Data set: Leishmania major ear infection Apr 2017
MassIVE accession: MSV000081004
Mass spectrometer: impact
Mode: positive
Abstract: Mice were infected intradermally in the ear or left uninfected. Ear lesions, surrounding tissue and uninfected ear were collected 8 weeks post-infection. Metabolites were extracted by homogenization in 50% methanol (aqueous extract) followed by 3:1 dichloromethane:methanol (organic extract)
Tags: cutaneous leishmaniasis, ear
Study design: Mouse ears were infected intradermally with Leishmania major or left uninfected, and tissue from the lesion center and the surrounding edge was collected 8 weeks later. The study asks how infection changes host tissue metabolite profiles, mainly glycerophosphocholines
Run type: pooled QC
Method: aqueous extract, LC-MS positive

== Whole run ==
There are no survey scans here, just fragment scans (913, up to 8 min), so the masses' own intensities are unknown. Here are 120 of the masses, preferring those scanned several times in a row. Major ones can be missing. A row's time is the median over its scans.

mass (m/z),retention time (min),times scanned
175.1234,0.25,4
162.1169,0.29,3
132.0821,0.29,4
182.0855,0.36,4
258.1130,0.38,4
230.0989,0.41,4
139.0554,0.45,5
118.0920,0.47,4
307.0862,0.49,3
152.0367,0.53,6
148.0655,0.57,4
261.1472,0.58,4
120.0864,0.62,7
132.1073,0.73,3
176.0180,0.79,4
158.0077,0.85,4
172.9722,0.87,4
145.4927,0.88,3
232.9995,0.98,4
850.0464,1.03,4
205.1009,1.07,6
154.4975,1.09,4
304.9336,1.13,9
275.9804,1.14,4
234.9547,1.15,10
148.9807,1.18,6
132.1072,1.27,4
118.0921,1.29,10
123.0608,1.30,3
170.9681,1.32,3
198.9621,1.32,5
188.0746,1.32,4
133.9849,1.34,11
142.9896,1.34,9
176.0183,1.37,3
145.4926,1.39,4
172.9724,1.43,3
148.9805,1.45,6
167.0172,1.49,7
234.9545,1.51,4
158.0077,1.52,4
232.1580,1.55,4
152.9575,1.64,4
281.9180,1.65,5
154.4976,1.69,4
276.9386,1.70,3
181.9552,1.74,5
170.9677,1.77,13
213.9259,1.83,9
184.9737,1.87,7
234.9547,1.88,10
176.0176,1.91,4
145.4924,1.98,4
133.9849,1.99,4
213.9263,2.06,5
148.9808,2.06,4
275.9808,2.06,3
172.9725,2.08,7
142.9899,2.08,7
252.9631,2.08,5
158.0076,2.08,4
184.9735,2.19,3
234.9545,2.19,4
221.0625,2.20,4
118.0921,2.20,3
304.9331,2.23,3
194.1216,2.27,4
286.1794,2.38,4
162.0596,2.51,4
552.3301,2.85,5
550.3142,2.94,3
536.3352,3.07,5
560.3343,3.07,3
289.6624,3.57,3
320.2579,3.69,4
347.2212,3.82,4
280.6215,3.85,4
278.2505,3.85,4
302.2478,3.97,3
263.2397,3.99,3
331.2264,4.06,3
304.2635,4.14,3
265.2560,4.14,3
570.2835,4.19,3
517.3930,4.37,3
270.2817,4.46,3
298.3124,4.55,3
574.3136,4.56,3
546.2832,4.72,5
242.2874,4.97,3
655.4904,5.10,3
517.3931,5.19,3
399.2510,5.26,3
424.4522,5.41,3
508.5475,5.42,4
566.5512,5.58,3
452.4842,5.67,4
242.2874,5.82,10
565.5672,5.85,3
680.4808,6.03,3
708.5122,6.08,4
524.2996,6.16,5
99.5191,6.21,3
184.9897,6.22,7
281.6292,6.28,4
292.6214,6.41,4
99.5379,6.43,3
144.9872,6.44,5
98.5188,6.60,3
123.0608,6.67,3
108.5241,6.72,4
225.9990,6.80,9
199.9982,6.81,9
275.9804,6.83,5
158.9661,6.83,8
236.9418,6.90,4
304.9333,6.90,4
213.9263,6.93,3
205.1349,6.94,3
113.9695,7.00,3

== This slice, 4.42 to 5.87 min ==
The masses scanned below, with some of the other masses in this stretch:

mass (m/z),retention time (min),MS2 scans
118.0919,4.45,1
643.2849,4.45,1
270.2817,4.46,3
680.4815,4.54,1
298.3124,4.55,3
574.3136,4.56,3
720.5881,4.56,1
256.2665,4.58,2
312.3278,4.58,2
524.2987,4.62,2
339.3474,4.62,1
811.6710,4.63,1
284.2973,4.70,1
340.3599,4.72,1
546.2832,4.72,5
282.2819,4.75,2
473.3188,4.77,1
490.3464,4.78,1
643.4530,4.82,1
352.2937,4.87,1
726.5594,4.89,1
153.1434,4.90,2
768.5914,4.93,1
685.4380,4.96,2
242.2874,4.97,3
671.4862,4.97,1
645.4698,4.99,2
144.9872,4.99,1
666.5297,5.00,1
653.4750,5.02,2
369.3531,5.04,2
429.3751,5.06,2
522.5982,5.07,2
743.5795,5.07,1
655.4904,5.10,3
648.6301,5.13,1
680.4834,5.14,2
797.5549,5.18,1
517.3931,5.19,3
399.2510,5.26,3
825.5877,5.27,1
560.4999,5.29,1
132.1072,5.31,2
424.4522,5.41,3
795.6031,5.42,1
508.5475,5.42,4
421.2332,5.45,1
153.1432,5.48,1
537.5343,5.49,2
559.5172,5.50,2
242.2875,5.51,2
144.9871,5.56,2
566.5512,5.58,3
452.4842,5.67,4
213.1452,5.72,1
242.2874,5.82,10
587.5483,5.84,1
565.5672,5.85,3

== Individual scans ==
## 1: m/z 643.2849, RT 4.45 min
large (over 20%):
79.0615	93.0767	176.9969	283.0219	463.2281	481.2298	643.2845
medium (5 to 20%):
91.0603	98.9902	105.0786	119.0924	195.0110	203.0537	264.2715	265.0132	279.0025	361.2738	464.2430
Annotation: Tentatively the lipid LPI 20:4 (C29H49O12P, [M+Na]+). This ion alone may not settle the call.
Annotated peaks: 203.0537 C6H12NaO6+; 463.2281 C23H37NaO6P+; 643.2845 precursor

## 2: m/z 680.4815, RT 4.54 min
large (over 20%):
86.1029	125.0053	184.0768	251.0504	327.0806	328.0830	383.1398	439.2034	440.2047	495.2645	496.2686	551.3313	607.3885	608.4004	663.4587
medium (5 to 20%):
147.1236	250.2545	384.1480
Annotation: Ion formula probably C42H67NO4P+.
Annotated peaks: 184.0768 C12H10NO+; 250.2545 C17H32N+; 383.1398 C22H24O4P+; 439.2034 C26H32O4P+; 495.2645 C30H40O4P+; 551.3313 C34H48O4P+; 663.4587 C42H64O4P+ (loss of NH3)

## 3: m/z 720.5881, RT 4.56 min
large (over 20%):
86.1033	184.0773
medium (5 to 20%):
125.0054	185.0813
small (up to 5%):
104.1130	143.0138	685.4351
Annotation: Probably PC O-32:0, C40H82NO7P, as [M+H]+.
Annotated peaks: 184.0773 C12H10NO+

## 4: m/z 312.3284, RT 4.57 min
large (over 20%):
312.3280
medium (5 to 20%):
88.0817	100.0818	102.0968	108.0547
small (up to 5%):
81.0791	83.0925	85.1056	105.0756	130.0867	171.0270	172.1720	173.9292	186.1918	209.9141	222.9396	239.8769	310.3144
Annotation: Ion formula probably C20H42NO+. This spectrum alone may not be enough to confirm it.

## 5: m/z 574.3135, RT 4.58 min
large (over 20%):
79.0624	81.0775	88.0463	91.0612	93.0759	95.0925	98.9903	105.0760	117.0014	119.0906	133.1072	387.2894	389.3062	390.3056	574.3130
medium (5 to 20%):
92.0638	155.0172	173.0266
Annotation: Ion formula probably C28H49NO9P+.

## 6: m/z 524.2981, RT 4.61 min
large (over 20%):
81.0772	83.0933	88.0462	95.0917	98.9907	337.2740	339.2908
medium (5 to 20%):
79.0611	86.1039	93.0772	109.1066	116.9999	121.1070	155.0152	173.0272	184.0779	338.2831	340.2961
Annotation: Composition C24H47NO9P+; not identified further. Much of the strong signal is not assigned to this ion.

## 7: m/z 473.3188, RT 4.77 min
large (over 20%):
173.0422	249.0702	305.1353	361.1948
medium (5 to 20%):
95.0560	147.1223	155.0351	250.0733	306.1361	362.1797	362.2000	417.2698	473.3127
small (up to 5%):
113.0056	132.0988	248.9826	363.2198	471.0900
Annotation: Candidate ion formulas, none certain: C28H45N2O2S+ 0.11.

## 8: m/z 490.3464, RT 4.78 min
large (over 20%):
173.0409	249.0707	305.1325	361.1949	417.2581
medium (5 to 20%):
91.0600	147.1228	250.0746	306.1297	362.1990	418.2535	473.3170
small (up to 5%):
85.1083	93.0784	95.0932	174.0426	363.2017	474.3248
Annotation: Ion formula probably C29H49NO3P+.
Annotated peaks: 305.1325 C17H22O3P+; 361.1949 C21H30O3P+; 417.2581 C25H38O3P+ (loss of C4H11N); 418.2535 C24H37NO3P+ (loss of C5H12); 473.3170 C29H46O3P+ (loss of NH3)
Structure candidates for C29H45O3P [M+NH4]+, most likely first: CC(C)(C)c1ccc(OP(C)(=O)Oc2ccc(C(C)(C)C)cc2C(C)(C)C)c(C(C)(C)C)c1, p=0.28; bis(2,4-ditert-butylphenyl) methyl phosphite, COP(Oc1ccc(C(C)(C)C)cc1C(C)(C)C)Oc1ccc(C(C)(C)C)cc1C(C)(C)C, p=0.14; Cc1cc(C(C)(C)C)c(OP(O)Oc2ccc(C(C)(C)C)cc2C(C)(C)C)c(C(C)(C)C)c1, p=0.05; something else, p=0.53

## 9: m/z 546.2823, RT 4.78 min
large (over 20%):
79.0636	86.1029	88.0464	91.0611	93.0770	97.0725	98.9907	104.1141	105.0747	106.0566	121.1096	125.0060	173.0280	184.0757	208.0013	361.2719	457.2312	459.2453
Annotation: Ion formula probably C26H45NO9P+. This scan alone may not settle the call.

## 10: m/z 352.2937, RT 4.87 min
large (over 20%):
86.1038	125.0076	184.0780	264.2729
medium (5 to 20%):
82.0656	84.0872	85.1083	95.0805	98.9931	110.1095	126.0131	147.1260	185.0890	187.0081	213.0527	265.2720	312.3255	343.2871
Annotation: Not annotated.

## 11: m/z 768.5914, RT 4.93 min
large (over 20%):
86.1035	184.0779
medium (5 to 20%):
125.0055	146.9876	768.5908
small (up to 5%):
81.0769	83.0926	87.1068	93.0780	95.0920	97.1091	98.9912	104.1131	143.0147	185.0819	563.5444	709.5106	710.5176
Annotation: Probably PC O-36:4, C44H82NO7P, as [M+H]+.
Annotated peaks: 184.0779 C12H10NO+; 710.5176 C40H73NO7P+ (loss of C4H10); 768.5908 precursor

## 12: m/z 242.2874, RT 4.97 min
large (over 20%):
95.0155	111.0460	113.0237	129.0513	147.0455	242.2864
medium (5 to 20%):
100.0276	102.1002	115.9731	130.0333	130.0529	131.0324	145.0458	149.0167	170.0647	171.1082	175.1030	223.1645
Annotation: Not annotated.

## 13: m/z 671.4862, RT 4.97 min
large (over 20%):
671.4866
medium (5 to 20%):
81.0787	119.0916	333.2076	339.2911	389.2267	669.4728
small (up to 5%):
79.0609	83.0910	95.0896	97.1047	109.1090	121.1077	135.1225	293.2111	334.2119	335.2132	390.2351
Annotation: Ion formula probably C39H68NaO7+. This ion alone may not settle the call.

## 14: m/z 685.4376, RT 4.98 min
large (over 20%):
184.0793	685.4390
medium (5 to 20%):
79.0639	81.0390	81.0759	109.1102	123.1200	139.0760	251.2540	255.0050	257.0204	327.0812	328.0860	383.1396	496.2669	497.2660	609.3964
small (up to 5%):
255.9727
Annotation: Ion formula probably C42H63NaO4P+. This ion alone may not settle the call.

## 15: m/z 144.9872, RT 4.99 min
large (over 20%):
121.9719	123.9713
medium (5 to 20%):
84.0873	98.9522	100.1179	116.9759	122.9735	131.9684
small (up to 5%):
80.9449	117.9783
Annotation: Likely inorganic or metal-containing ion.

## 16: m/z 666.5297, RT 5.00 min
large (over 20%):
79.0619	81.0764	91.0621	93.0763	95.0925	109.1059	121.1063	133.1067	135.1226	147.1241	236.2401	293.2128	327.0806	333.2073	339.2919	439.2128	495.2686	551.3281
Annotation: Ion formula probably C39H72NO7+. Much of the strong signal is not assigned to this ion.

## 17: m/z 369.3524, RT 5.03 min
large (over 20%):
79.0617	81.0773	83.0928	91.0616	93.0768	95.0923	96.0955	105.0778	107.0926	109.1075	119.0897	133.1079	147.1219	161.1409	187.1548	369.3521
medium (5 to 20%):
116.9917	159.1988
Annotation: No confident match or formula.

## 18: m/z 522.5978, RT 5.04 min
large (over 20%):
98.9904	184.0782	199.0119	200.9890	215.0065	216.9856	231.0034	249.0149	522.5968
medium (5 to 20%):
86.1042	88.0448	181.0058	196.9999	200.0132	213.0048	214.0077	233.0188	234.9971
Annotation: Ion formula probably C36H76N+. Much of the strong signal is not assigned to this ion.

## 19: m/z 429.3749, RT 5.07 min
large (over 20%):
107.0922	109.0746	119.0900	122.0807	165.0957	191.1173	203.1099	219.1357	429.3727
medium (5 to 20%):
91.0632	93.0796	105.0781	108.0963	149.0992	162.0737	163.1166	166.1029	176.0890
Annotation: Composition C29H49O2+; not identified further. This scan alone may not settle the call. Much of the strong signal is not assigned to this ion.

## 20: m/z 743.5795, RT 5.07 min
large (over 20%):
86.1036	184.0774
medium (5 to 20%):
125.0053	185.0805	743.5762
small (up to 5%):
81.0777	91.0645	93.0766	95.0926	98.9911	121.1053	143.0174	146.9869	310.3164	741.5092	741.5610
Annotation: Probably PC O-34:3, C42H80NO7P, as [M+H]+. The selected precursor is its M+1 isotope peak.

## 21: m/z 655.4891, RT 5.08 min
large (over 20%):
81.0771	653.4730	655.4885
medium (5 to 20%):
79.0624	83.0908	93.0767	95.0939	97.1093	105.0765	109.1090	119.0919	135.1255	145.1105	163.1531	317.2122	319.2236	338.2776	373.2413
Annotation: Ion formula probably C39H68NaO6+. This spectrum alone may not be enough to confirm it.

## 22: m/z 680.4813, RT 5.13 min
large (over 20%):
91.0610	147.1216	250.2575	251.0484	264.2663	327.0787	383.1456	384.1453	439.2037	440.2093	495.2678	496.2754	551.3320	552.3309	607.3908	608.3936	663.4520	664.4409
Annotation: Ion formula probably C42H67NO4P+.
Annotated peaks: 327.0787 C18H16O4P+; 383.1456 C22H24O4P+; 439.2037 C26H32O4P+; 495.2678 C30H40O4P+; 551.3320 C34H48O4P+; 552.3309 C33H47NO4P+; 607.3908 C38H56O4P+ (loss of C4H11N); 608.3936 C37H55NO4P+ (loss of C5H12); 663.4520 C42H64O4P+ (loss of NH3)

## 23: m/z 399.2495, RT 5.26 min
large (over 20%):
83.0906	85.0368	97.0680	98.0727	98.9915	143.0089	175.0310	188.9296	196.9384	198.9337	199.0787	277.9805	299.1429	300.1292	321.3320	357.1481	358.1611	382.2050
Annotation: Ion formula probably C18H40O7P+. This spectrum alone may not be enough to confirm it.

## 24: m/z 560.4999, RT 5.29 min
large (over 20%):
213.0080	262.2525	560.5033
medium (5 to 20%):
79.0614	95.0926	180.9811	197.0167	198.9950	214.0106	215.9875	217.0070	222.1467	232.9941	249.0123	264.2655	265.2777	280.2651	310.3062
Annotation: Composition C34H67NNaO3+; not identified further. This ion alone may not settle the call.

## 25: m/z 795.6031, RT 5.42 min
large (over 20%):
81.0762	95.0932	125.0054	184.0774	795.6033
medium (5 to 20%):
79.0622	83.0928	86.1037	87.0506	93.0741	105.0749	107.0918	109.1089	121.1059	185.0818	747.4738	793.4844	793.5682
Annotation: Probably SM 40:5;O3, C45H83N2O7P, as [M+H]+.

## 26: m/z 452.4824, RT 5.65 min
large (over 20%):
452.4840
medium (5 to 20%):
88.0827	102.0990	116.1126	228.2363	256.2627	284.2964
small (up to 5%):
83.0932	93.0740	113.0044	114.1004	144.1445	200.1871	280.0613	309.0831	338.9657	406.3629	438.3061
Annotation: Ion formula probably C30H62NO+. This scan alone may not settle the call.

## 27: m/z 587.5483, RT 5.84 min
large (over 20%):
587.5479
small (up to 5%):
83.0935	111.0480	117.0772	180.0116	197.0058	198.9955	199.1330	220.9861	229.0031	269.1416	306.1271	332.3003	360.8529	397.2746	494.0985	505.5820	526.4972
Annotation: Composition C36H72N2NaO2+; not identified further. This ion alone may not settle the call.

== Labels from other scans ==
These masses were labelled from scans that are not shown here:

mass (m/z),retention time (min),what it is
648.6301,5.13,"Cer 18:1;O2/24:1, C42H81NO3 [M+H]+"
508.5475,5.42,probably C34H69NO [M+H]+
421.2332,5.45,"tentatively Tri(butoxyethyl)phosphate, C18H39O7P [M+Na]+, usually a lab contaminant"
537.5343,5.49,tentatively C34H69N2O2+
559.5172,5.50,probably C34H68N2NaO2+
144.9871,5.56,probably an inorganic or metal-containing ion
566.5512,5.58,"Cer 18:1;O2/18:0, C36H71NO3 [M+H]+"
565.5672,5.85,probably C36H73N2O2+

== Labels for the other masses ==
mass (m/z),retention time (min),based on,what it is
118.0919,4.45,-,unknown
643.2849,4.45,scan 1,"tentatively LPI 20:4, C29H49O12P [M+Na]+"
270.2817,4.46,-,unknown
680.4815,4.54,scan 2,tentatively C42H67NO4P+
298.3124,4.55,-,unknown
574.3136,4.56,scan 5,tentatively C28H49NO9P+
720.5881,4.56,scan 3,"likely PC O-32:0, C40H82NO7P [M+H]+"
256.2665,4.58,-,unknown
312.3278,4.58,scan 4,tentatively C20H42NO+
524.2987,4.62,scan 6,probably C24H47NO9P+ (the spectrum may be mixed)
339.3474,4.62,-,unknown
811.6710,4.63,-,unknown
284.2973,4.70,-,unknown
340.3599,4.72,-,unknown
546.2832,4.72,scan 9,tentatively C26H45NO9P+
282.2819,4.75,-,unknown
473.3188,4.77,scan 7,unknown
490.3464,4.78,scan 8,tentatively C29H49NO3P+
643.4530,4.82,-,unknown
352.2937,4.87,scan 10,unknown
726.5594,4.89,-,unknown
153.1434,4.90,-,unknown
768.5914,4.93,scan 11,"likely PC O-36:4, C44H82NO7P [M+H]+"
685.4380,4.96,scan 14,tentatively C42H63NaO4P+
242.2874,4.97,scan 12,unknown
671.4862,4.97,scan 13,tentatively C39H68NaO7+
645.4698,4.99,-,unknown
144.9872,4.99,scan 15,probably an inorganic or metal-containing ion
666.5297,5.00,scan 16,tentatively C39H72NO7+ (the spectrum may be mixed)
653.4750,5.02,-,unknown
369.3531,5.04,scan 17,unknown
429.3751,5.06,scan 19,probably C29H49O2+ (the spectrum may be mixed)
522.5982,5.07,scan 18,tentatively C36H76N+ (the spectrum may be mixed)
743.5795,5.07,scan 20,perhaps an isotope peak of C42H81NO7P+
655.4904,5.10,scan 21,tentatively C39H68NaO6+
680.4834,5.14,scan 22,tentatively C42H67NO4P+
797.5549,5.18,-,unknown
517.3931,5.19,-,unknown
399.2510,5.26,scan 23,tentatively C18H40O7P+
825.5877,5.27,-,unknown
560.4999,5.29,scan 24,probably C34H67NNaO3+
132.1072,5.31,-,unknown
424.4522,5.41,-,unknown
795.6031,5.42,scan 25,"likely SM 40:5;O3, C45H83N2O7P [M+H]+"
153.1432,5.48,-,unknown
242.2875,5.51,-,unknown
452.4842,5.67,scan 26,tentatively C30H62NO+
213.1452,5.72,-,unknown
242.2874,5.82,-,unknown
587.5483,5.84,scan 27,probably C36H72N2NaO2+